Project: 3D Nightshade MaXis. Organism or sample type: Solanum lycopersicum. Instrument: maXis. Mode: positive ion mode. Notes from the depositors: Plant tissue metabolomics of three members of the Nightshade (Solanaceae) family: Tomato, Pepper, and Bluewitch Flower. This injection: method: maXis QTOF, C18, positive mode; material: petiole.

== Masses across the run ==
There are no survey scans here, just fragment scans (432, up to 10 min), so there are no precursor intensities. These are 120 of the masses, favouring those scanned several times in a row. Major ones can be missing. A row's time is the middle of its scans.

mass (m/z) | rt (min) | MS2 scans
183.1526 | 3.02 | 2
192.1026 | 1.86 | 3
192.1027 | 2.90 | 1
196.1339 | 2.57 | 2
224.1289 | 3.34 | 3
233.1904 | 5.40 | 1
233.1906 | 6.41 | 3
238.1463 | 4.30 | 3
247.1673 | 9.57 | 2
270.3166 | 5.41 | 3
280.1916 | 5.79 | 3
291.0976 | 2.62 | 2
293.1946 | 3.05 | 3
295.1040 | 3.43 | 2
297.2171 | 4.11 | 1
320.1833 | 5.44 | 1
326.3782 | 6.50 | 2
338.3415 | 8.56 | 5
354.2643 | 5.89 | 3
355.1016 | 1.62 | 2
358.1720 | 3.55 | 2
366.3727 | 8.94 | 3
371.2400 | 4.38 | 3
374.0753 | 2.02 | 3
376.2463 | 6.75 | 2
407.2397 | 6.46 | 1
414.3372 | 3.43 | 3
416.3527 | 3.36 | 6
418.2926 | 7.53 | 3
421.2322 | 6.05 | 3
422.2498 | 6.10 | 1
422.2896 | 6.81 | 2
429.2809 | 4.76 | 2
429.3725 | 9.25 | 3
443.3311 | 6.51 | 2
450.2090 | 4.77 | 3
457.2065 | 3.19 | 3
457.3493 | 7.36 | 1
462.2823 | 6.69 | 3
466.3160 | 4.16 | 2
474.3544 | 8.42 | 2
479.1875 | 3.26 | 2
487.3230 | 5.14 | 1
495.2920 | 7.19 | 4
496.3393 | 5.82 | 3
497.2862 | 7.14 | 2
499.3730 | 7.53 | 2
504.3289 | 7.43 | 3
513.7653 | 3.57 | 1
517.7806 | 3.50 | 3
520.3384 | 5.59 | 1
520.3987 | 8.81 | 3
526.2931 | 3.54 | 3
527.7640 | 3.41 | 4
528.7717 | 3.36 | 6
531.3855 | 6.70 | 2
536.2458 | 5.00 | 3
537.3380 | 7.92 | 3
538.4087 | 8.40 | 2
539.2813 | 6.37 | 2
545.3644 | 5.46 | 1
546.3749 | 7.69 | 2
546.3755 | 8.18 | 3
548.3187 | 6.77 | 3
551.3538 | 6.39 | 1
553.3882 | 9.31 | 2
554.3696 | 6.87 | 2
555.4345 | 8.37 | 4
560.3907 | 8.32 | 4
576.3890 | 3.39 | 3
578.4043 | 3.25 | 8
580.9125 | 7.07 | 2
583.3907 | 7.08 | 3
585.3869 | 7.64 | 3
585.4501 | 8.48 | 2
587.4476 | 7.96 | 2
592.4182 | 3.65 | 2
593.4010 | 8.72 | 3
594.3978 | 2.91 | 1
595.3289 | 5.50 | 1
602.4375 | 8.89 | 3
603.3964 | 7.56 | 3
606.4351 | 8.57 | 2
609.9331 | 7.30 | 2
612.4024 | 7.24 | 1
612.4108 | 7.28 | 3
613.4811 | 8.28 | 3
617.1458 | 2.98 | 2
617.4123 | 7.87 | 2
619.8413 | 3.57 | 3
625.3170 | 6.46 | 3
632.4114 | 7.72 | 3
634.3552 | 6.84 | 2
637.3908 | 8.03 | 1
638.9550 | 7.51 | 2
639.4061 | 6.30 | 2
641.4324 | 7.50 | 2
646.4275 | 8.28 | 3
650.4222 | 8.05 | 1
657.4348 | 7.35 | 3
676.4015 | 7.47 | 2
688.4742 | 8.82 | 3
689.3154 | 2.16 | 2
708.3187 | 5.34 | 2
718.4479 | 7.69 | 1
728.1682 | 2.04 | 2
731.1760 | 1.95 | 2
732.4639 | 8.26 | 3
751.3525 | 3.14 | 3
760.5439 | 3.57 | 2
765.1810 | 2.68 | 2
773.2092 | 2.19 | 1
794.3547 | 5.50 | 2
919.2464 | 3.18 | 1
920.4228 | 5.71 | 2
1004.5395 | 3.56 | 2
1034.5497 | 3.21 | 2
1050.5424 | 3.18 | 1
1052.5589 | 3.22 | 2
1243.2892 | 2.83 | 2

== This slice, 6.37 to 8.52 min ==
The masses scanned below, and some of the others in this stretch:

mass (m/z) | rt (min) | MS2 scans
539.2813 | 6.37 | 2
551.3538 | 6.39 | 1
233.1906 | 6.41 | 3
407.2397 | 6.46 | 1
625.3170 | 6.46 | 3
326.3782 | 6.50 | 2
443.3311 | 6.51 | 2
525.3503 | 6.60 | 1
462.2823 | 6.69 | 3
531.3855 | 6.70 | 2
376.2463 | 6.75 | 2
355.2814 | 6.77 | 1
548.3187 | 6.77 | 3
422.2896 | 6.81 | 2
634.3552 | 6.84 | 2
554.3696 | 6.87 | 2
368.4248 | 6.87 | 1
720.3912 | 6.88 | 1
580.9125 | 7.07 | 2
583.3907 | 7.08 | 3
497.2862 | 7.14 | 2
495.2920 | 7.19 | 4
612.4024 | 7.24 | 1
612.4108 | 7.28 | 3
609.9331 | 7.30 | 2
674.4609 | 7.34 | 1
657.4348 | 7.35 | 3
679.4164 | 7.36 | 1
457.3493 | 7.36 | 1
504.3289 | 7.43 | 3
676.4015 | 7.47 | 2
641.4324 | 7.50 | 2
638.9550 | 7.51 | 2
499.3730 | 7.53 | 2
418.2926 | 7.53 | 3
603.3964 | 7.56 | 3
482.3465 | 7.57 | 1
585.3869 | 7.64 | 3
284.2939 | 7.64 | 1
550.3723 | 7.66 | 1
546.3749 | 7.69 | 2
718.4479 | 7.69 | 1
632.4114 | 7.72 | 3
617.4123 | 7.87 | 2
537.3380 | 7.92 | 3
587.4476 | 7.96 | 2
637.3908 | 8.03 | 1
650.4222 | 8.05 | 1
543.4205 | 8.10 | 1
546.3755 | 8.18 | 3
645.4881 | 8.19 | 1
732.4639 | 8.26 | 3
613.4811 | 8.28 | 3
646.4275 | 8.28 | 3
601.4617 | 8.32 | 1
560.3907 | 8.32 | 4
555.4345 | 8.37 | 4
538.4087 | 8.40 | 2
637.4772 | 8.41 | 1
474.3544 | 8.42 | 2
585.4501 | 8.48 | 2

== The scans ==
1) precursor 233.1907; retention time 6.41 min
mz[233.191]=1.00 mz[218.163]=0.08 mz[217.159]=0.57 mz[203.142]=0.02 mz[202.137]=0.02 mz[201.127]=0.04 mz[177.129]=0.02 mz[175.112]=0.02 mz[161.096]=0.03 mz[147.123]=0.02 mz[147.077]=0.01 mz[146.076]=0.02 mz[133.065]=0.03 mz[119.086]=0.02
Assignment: C16H25O+; most likely C16H24O as [M+H]+. No structure assigned. Confidence 0.80.
Candidates for C16H24O [M+H]+, with the chance of each:
1-(3,5-ditert-butylphenyl)ethanone, CC(=O)c1cc(C(C)(C)C)cc(C(C)(C)C)c1 0.10
other 0.90
Peaks:
233.191 = C16H25O+ (precursor)
217.159 = C15H21O+ (loss of CH4)
161.096 = C11H13O+ (loss of C5H12)
133.065 = C9H9O+ (loss of C7H16)

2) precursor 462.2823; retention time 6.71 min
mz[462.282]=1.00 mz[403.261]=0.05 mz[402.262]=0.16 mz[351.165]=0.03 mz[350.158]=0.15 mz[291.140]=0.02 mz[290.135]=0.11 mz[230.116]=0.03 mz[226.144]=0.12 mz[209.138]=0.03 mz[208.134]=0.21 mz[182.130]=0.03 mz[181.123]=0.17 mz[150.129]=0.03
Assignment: Tentative composition C24H41NNaO6+. Confidence 0.62.
Peaks:
462.282 = C24H41NNaO6+ (precursor)
402.262 = C22H37NNaO4+ (loss of C2H4O2)
350.158 = C16H25NNaO6+ (loss of C8H16)
290.135 = C14H21NNaO4+ (loss of C10H20O2)
230.116 = C12H17NNaO2+
181.123 = C11H17O2+
150.129 = C10H16N+

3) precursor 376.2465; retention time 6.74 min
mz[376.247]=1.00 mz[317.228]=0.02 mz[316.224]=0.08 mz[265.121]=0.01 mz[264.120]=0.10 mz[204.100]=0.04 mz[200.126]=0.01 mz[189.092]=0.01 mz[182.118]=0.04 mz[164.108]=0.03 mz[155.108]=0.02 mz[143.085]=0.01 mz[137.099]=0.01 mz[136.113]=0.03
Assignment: C20H35NNaO4+; most likely C20H35NO4 as [M+Na]+. No structure assigned. Confidence 0.72.
Peaks:
376.247 = C20H35NNaO4+ (precursor)
316.224 = C18H31NNaO2+ (loss of C2H4O2)
264.120 = C12H19NNaO4+ (loss of C8H16)
204.100 = C10H15NNaO2+ (loss of C10H20O2)
200.126 = C8H19NNaO3+ (loss of C12H16O)
189.092 = C12H13O2+
182.118 = C10H16NO2+ (loss of C10H19NaO2)
164.108 = C10H14NO+
155.108 = C9H15O2+
136.113 = C9H14N+

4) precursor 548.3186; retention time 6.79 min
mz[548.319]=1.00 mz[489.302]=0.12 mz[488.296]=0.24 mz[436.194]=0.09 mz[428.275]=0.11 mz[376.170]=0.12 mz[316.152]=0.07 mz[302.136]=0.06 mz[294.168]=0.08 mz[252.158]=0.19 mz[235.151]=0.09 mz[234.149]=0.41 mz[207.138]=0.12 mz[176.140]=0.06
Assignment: C28H47NNaO8+; most likely C28H47NO8 as [M+Na]+. No structure assigned. Confidence 0.91. Class: Carboxylic acids and derivatives. This scan alone may not settle the call.
Peaks:
548.319 = C28H47NNaO8+ (precursor)
488.296 = C26H43NNaO6+ (loss of C2H4O2)
436.194 = C20H31NNaO8+ (loss of C8H16)
316.152 = C16H23NNaO4+
302.136 = C15H21NNaO4+
294.168 = C14H25NNaO4+
176.140 = C10H19NNa+

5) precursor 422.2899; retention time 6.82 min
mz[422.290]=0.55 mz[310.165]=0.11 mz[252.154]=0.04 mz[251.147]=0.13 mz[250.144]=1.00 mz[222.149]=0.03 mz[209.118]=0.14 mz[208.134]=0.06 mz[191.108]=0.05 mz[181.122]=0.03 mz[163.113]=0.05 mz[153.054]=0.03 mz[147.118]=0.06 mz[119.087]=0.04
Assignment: Ranked ion formulas (unconfirmed): C24H40NO5+ 0.77. If C24H40NO5+: peaks explained: 310.165 C16H24NO5+, 250.144 C14H20NO3+, 209.118 C12H17O3+, 208.134 C12H18NO2+, 191.108 C12H15O2+, 163.113 C11H15O+, 147.118 C11H15+.

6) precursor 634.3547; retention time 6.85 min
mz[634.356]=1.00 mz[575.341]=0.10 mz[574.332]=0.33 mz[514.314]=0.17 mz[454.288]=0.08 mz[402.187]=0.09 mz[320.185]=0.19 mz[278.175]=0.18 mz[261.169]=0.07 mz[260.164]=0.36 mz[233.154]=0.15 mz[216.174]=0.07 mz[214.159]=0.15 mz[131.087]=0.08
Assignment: Tentative composition C32H53NNaO10+. Confidence 0.56.
Peaks:
634.356 = C32H53NNaO10+ (precursor)
574.332 = C30H49NNaO8+ (loss of C2H4O2)
131.087 = C10H11+

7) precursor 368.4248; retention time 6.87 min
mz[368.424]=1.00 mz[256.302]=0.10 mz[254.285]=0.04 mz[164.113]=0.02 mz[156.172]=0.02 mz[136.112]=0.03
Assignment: C25H54N+; most likely C25H54N as [M]+. No structure assigned. Confidence 0.81. Class: Organonitrogen compounds.
Candidates for C25H54N [M]+, with the chance of each:
methyltrioctylammonium, CCCCCCCC[N+](C)(CCCCCCCC)CCCCCCCC 0.47
other 0.53
Peaks:
368.424 = C25H54N+ (precursor)
256.302 = C17H38N+ (loss of C8H16)
254.285 = C17H36N+ (loss of C8H18)

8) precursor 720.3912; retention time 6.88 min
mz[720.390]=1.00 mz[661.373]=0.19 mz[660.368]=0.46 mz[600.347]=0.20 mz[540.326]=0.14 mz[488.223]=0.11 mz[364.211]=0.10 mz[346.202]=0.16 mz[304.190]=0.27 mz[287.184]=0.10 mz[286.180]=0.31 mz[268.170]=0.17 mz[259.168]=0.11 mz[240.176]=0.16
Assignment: Neutral losses: C2H4O2 to 660.368, C6H12O6 to 540.326. Ranked ion formulas (unconfirmed): C45H54NO7+ 0.10.

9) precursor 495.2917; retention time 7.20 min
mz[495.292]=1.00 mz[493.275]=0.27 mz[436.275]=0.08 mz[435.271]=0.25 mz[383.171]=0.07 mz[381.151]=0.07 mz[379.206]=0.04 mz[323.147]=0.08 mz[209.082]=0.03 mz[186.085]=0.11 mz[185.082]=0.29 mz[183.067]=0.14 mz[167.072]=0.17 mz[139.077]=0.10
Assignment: Neutral losses: C2H4O2 to 435.271. Ranked ion formulas (unconfirmed): C22H43N2O10+ 0.13.

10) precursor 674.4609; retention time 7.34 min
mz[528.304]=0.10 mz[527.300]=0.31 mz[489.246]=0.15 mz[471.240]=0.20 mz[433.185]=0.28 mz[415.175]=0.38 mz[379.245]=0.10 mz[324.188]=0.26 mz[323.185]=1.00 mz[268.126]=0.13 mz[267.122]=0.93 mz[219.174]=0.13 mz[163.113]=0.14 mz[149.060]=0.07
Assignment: Likely CC(C)(C)c1cc(CCC(=O)OCC(CO)(CO)COC(=O)CCc2cc(C(C)(C)C)c(O)c(C(C)(C)C)c2)cc(C(C)(C)C)c1O (C39H60O8, [M+NH4]+). Confidence 0.75. Class: Benzene and substituted derivatives.
Candidates for C39H60O8 [M+NH4]+, with the chance of each:
CC(C)(C)c1cc(CCC(=O)OCC(CO)(CO)COC(=O)CCc2cc(C(C)(C)C)c(O)c(C(C)(C)C)c2)cc(C(C)(C)C)c1O 0.75
other 0.25
Peaks:
489.246 = C27H37O8+ (loss of C12H27N)
433.185 = C23H29O8+
323.185 = C18H27O5+
267.122 = C14H19O5+
219.174 = C15H23O+ (*Cc1cc(C(C)(C)C)c(O)c(C(C)(C)C)c1)
163.113 = C11H15O+
149.060 = C9H9O2+

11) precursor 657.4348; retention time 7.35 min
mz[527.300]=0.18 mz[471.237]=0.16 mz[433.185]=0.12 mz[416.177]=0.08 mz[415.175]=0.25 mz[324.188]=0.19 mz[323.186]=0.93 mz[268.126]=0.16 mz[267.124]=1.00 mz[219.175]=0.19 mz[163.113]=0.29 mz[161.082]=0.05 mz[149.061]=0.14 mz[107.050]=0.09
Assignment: Appears at about the same time as scan 10, and together they fit one molecule, C39H60O8, as [M+NH4]+ there and [M+H]+ here. Tentatively CC(C)(C)c1cc(CCC(=O)OCC(CO)(CO)COC(=O)CCc2cc(C(C)(C)C)c(O)c(C(C)(C)C)c2)cc(C(C)(C)C)c1O (C39H60O8, [M+H]+). Confidence 0.65. Class: Benzene and substituted derivatives.
Candidates for C39H60O8 [M+H]+, with the chance of each:
CC(C)(C)c1cc(CCC(=O)OCC(CO)(CO)COC(=O)CCc2cc(C(C)(C)C)c(O)c(C(C)(C)C)c2)cc(C(C)(C)C)c1O 0.65
CC(C)(C)c1cc(CCC(=O)OCC(C)(COC(=O)CCc2cc(C(C)(C)C)c(O)c(C(C)(C)C)c2)C(O)O)cc(C(C)(C)C)c1O 0.07
other 0.28
Peaks:
527.300 = C31H43O7+ (loss of C8H18O)
471.237 = C27H35O7+ (loss of C12H26O)
433.185 = C23H29O8+
415.175 = C23H27O7+
323.186 = C18H27O5+
267.124 = C14H19O5+
219.175 = C15H23O+
163.113 = C11H15O+
161.082 = C7H13O4+
149.061 = C9H9O2+
107.050 = C7H7O+

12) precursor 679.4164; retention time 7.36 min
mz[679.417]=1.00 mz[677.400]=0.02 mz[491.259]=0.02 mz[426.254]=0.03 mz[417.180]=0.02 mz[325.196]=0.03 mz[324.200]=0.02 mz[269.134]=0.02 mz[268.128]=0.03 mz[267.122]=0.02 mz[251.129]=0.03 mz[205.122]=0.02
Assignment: Appears at about the same time as scan 10, and the two masses fit one molecule, C39H60O8, as [M+NH4]+ there and [M+Na]+ here. The ion is then C39H60NaO8+.
Candidates for C39H60O8 [M+Na]+, with the chance of each:
CC(C)(C)c1cc(CCC(=O)OCC(CO)(CO)COC(=O)CCc2cc(C(C)(C)C)c(O)c(C(C)(C)C)c2)cc(C(C)(C)C)c1O 0.33
other 0.67

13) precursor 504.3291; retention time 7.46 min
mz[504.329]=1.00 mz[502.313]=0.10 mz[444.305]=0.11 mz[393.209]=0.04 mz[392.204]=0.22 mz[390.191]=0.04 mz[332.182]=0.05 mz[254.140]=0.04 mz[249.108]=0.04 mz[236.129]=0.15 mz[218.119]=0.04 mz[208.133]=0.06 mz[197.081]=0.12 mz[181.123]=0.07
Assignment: C27H47NNaO6+; most likely C27H47NO6 as [M+Na]+. No structure assigned. Confidence 0.71.
Peaks:
504.329 = C27H47NNaO6+ (precursor)
392.204 = C19H31NNaO6+ (loss of C8H16)
390.191 = C19H29NNaO6+ (loss of C8H18)
332.182 = C17H27NNaO4+ (loss of C10H20O2)
249.108 = C12H18NaO4+
218.119 = C13H16NO2+

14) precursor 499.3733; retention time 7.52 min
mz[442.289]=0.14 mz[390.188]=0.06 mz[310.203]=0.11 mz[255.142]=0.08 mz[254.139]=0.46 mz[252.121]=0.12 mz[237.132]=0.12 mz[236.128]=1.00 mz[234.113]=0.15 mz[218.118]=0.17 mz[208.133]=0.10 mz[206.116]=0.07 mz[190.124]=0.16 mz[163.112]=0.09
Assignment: Tentative composition C27H51N2O6+. Confidence 0.61.
Peaks:
310.203 = C17H28NO4+ (loss of C10H23NO2)
254.139 = C13H20NO4+
236.128 = C13H18NO3+
234.113 = C13H16NO3+
218.118 = C13H16NO2+
208.133 = C12H18NO2+
190.124 = C12H16NO+
163.112 = C11H15O+

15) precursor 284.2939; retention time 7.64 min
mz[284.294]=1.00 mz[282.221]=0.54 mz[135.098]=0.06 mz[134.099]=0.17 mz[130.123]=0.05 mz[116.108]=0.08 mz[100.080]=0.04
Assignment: Tentative composition C18H38NO+.

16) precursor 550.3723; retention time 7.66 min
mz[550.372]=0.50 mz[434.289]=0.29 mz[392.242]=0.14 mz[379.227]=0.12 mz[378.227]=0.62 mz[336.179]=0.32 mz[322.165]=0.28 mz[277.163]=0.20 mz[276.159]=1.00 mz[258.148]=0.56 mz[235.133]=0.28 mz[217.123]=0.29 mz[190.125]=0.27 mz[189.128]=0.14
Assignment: Ranked ion formulas (unconfirmed): C31H52NO7+ 0.58. If C31H52NO7+: fragment formulas: 434.289 C25H40NO5+, 392.242 C22H34NO5+, 378.227 C21H32NO5+, 336.179 C18H26NO5+, 322.165 C17H24NO5+, 276.159 C16H22NO3+, 258.148 C16H20NO2+, 235.133 C14H19O3+, 217.123 C14H17O2+, 190.125 C12H16NO+, 189.128 C13H17O+.

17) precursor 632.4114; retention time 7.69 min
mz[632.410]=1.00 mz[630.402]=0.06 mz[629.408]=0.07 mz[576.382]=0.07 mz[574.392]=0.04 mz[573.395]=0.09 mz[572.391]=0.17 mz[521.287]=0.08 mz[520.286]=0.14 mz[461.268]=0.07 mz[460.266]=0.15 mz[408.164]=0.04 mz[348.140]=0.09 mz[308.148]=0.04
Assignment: Tentative composition C34H59NNaO8+. Confidence 0.75.
Peaks:
632.410 = C34H59NNaO8+ (precursor)
572.391 = C32H55NNaO6+ (loss of C2H4O2)
520.286 = C26H43NNaO8+ (loss of C8H16)
460.266 = C24H39NNaO6+ (loss of C10H20O2)
408.164 = C18H27NNaO8+
348.140 = C16H23NNaO6+

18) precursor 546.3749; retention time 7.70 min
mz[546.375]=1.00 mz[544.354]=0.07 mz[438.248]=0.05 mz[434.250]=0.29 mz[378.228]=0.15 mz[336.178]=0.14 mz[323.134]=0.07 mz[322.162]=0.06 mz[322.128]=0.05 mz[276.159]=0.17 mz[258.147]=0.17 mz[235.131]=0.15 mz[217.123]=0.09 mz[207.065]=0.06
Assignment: Ranked ion formulas (unconfirmed): C27H52N3O8+ 0.11.

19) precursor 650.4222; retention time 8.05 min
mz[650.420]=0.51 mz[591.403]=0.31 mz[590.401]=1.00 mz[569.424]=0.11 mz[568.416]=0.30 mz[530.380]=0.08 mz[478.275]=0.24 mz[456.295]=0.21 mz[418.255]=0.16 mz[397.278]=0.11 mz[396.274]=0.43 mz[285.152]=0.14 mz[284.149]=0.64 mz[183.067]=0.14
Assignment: C34H61NNaO9+; most likely C34H61NO9 as [M+Na]+. No structure assigned. Confidence 0.80.
Peaks:
650.420 = C34H61NNaO9+ (precursor)
590.401 = C32H57NNaO7+ (loss of C2H4O2)
568.416 = C30H59NNaO7+ (loss of C4H2O2)
530.380 = C30H53NNaO5+ (loss of C4H8O4)
183.067 = C9H11O4+

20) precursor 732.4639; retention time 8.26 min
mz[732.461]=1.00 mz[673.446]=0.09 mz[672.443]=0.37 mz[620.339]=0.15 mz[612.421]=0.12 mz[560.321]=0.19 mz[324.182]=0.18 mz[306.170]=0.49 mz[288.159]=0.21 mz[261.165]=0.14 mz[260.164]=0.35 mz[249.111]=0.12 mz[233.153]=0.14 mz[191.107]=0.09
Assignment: Neutral losses: C2H4O2 to 672.443. Ranked ion formulas (unconfirmed): C41H67NO8P+ 0.12.

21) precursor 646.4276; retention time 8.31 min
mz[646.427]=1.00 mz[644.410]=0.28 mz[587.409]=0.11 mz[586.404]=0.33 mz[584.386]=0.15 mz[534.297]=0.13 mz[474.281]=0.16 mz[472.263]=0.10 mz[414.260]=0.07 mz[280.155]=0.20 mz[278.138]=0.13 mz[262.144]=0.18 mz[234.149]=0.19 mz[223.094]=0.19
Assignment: C35H61NNaO8+; most likely C35H61NO8 as [M+Na]+. No structure assigned. This scan alone may not settle the call. Confidence 0.73.
Peaks:
646.427 = C35H61NNaO8+ (precursor)
474.281 = C25H41NNaO6+ (loss of C10H20O2)
223.094 = C10H16NaO4+

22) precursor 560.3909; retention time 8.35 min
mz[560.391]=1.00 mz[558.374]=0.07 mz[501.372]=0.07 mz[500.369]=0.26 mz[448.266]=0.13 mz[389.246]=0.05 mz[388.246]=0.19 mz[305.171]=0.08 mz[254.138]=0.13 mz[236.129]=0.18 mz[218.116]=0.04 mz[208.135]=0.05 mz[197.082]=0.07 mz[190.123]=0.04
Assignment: C31H55NNaO6+; most likely C31H55NO6 as [M+Na]+. No structure assigned. Confidence 0.84.
Peaks:
560.391 = C31H55NNaO6+ (precursor)
500.369 = C29H51NNaO4+ (loss of C2H4O2)
448.266 = C23H39NNaO6+ (loss of C8H16)
388.246 = C21H35NNaO4+ (loss of C10H20O2)
305.171 = C16H26NaO4+
208.135 = C12H18NO2+
197.082 = C10H13O4+

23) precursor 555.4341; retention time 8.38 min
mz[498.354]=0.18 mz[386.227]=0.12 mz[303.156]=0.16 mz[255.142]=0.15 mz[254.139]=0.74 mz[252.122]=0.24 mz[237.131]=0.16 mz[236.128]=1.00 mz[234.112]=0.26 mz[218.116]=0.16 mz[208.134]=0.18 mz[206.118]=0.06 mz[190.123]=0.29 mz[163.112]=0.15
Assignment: Comes out with scan 22, and together they fit one molecule, C31H55NO6, as [M+Na]+ there and [M+NH4]+ here. That would make the ion C31H59N2O6+.
Peaks:
303.156 = C13H23N2O6+
254.139 = C13H20NO4+
252.122 = C13H18NO4+
236.128 = C13H18NO3+
234.112 = C13H16NO3+
208.134 = C12H18NO2+
206.118 = C12H16NO2+
190.123 = C12H16NO+
163.112 = C11H15O+

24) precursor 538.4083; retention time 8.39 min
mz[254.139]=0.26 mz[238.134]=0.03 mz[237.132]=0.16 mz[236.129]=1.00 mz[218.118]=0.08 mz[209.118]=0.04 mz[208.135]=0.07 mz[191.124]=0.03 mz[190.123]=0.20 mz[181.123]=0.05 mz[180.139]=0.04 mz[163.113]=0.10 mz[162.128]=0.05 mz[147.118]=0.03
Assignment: Tentative composition C31H56NO6+. Confidence 0.65.
Peaks:
254.139 = C13H20NO4+
236.129 = C13H18NO3+
218.118 = C13H16NO2+
209.118 = C12H17O3+
208.135 = C12H18NO2+
190.123 = C12H16NO+
181.123 = C11H17O2+
163.113 = C11H15O+
162.128 = C11H16N+

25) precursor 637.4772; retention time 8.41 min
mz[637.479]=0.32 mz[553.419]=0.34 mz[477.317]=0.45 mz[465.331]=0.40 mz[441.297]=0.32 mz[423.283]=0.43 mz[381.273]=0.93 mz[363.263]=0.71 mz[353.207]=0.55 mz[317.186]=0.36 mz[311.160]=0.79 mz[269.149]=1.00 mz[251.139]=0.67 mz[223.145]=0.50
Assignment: Ranked ion formulas (unconfirmed): C36H65N2O7+ 0.09.

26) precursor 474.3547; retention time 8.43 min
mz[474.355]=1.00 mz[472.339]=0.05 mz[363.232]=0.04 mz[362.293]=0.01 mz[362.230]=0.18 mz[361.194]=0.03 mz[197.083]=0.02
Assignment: Ranked ion formulas (unconfirmed): C24H48N3O6+ 0.13.

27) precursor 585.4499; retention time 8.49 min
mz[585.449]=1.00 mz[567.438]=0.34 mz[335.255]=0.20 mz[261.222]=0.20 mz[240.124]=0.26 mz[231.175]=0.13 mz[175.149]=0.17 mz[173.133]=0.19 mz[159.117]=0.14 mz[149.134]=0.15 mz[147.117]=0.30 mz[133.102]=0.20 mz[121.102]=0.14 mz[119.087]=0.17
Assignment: Tentative composition C37H61O5+. Confidence 0.54.
Candidates for C37H60O5 [M+H]+, with the chance of each:
C=C(C)C1CCC2(C(O)CC(=O)CC(=O)OCC)CCC3(C)C(CCC4C5(C)CCC(OC)C(C)(C)C5CCC43C)C12 0.10
C=C(C)CC1CCC2(COC(=O)COCC)CCC3(C)C(CCC4C5(C)CCC(OC(C)=O)C(C)(C)C5CCC43C)C12 0.04
other 0.86
Peaks:
585.449 = C37H61O5+ (precursor)
567.438 = C37H59O4+ (loss of H2O)
261.222 = C18H29O+
231.175 = C16H23O+
175.149 = C13H19+
173.133 = C13H17+
159.117 = C12H15+
149.134 = C11H17+
147.117 = C11H15+
133.102 = C10H13+
121.102 = C9H13+
119.087 = C9H11+

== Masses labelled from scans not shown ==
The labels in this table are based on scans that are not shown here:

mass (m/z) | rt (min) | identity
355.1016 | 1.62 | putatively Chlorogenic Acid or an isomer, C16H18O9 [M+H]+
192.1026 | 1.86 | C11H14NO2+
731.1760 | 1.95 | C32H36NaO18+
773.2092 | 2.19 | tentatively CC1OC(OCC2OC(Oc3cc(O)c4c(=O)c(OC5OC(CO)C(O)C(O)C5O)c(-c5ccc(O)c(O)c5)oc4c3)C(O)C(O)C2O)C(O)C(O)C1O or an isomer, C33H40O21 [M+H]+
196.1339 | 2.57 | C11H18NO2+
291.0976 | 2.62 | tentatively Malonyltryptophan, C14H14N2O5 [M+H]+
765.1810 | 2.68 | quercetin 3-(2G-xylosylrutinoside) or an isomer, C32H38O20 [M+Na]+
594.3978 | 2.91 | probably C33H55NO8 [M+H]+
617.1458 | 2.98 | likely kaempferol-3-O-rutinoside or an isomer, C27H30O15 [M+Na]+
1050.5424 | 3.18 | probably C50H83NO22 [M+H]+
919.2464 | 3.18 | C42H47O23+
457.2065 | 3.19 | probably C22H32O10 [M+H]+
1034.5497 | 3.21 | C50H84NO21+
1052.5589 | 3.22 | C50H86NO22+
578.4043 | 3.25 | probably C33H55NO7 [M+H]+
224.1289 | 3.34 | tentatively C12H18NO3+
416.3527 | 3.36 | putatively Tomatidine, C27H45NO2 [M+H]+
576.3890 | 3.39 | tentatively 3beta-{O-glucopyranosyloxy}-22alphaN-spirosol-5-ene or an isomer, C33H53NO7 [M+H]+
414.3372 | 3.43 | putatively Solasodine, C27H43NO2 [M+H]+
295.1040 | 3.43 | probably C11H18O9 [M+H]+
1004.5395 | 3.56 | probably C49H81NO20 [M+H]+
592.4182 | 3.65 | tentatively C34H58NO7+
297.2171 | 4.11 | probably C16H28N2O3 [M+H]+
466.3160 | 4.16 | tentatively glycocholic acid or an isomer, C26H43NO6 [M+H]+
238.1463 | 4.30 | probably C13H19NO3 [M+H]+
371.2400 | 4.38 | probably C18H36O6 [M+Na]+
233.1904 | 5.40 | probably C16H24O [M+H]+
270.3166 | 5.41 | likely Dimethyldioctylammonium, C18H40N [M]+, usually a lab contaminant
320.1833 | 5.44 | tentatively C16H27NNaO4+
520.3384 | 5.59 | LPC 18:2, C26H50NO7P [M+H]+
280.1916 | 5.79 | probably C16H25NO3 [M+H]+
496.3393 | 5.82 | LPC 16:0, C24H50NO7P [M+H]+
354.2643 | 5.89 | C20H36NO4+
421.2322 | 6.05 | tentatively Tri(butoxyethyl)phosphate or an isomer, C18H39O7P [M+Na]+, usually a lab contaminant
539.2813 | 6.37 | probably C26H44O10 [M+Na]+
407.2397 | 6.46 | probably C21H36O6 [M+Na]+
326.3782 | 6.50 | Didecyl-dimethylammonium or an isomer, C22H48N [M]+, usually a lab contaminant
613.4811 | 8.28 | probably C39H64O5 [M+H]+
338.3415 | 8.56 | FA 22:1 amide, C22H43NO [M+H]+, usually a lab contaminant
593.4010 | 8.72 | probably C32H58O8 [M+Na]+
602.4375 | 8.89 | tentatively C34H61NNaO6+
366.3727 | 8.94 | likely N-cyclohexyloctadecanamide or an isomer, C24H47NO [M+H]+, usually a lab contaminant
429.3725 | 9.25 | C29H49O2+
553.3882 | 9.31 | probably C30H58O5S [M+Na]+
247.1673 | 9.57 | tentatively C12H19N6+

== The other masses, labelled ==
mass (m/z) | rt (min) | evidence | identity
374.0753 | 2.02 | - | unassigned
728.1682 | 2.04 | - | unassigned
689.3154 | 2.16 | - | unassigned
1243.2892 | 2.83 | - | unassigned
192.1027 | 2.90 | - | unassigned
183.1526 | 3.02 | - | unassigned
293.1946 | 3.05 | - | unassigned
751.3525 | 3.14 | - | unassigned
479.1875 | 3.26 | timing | probably [M+Na]+ of the molecule that gives 457.2065 (C22H32O10)
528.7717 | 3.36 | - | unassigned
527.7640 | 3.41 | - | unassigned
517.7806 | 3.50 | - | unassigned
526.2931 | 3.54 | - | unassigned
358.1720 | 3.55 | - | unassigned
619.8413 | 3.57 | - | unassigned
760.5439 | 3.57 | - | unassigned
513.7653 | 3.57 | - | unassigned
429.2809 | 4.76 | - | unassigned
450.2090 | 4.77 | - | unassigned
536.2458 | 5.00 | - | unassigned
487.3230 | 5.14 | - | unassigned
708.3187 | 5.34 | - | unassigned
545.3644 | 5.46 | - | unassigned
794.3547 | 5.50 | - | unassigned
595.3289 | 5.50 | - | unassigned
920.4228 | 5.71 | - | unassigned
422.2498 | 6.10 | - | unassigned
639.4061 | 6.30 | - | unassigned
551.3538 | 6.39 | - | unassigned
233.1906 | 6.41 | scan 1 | probably C16H24O [M+H]+
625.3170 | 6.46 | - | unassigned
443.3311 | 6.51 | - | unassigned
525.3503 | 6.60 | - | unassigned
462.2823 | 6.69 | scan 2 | tentatively C24H41NNaO6+
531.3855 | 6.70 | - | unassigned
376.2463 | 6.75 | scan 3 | probably C20H35NO4 [M+Na]+
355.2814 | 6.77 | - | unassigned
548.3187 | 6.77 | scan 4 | probably C28H47NO8 [M+Na]+
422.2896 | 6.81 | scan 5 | unassigned
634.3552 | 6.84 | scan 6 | tentatively C32H53NNaO10+
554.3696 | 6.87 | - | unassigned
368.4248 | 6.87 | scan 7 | probably C25H54N [M]+
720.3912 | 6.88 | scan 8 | unassigned
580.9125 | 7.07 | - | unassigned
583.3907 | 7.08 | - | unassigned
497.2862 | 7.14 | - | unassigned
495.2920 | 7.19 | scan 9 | unassigned
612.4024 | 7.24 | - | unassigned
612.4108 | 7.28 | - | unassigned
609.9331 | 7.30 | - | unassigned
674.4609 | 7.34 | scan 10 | likely CC(C)(C)c1cc(CCC(=O)OCC(CO)(CO)COC(=O)CCc2cc(C(C)(C)C)c(O)c(C(C)(C)C)c2)cc(C(C)(C)C)c1O, C39H60O8 [M+NH4]+, usually a lab contaminant
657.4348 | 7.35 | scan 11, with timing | probably [M+H]+ of the molecule that gives 674.4609 (C39H60O8), usually a lab contaminant
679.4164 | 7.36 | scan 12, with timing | probably [M+Na]+ of the molecule that gives 674.4609 (C39H60O8), usually a lab contaminant
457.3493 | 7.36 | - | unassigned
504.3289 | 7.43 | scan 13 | probably C27H47NO6 [M+Na]+
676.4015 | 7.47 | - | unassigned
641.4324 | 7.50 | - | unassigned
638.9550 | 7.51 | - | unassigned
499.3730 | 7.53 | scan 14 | tentatively C27H51N2O6+
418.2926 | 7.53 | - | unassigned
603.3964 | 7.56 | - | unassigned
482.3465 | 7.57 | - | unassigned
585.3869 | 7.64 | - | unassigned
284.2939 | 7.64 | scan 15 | tentatively C18H38NO+
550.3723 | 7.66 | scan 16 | unassigned
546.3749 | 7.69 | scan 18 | unassigned
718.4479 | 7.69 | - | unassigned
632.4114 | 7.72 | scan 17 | tentatively C34H59NNaO8+
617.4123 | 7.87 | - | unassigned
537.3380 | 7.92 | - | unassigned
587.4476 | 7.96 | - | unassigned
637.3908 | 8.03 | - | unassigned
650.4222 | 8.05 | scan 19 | probably C34H61NO9 [M+Na]+
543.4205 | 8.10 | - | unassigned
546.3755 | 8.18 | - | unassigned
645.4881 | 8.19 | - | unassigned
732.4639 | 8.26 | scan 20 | unassigned
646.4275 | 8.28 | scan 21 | probably C35H61NO8 [M+Na]+
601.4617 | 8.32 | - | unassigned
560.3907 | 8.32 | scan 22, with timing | probably [M+Na]+ of the molecule that gives 555.4345 (C31H55NO6)
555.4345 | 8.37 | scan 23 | probably C31H55NO6 [M+NH4]+
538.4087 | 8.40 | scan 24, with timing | probably [M+H]+ of the molecule that gives 555.4345 (C31H55NO6)
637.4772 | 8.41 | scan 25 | unassigned
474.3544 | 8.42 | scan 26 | unassigned
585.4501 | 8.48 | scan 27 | tentatively C37H61O5+
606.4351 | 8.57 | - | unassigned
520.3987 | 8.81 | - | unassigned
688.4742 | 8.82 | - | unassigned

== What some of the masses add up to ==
- At 3.19 min, 2 masses probably come from one molecule, C22H32O10: 457.2065 [M+H]+ and 479.1875 [M+Na]+.
- At 7.34 min, 3 masses probably come from one molecule, likely CC(C)(C)c1cc(CCC(=O)OCC(CO)(CO)COC(=O)CCc2cc(C(C)(C)C)c(O)c(C(C)(C)C)c2)cc(C(C)(C)C)c1O (C39H60O8), usually a lab contaminant: 674.4609 [M+NH4]+, 657.4348 [M+H]+ and 679.4164 [M+Na]+.
- At 8.37 min, 3 masses probably come from one molecule, C31H55NO6: 555.4345 [M+NH4]+, 538.4087 [M+H]+ and 560.3907 [M+Na]+.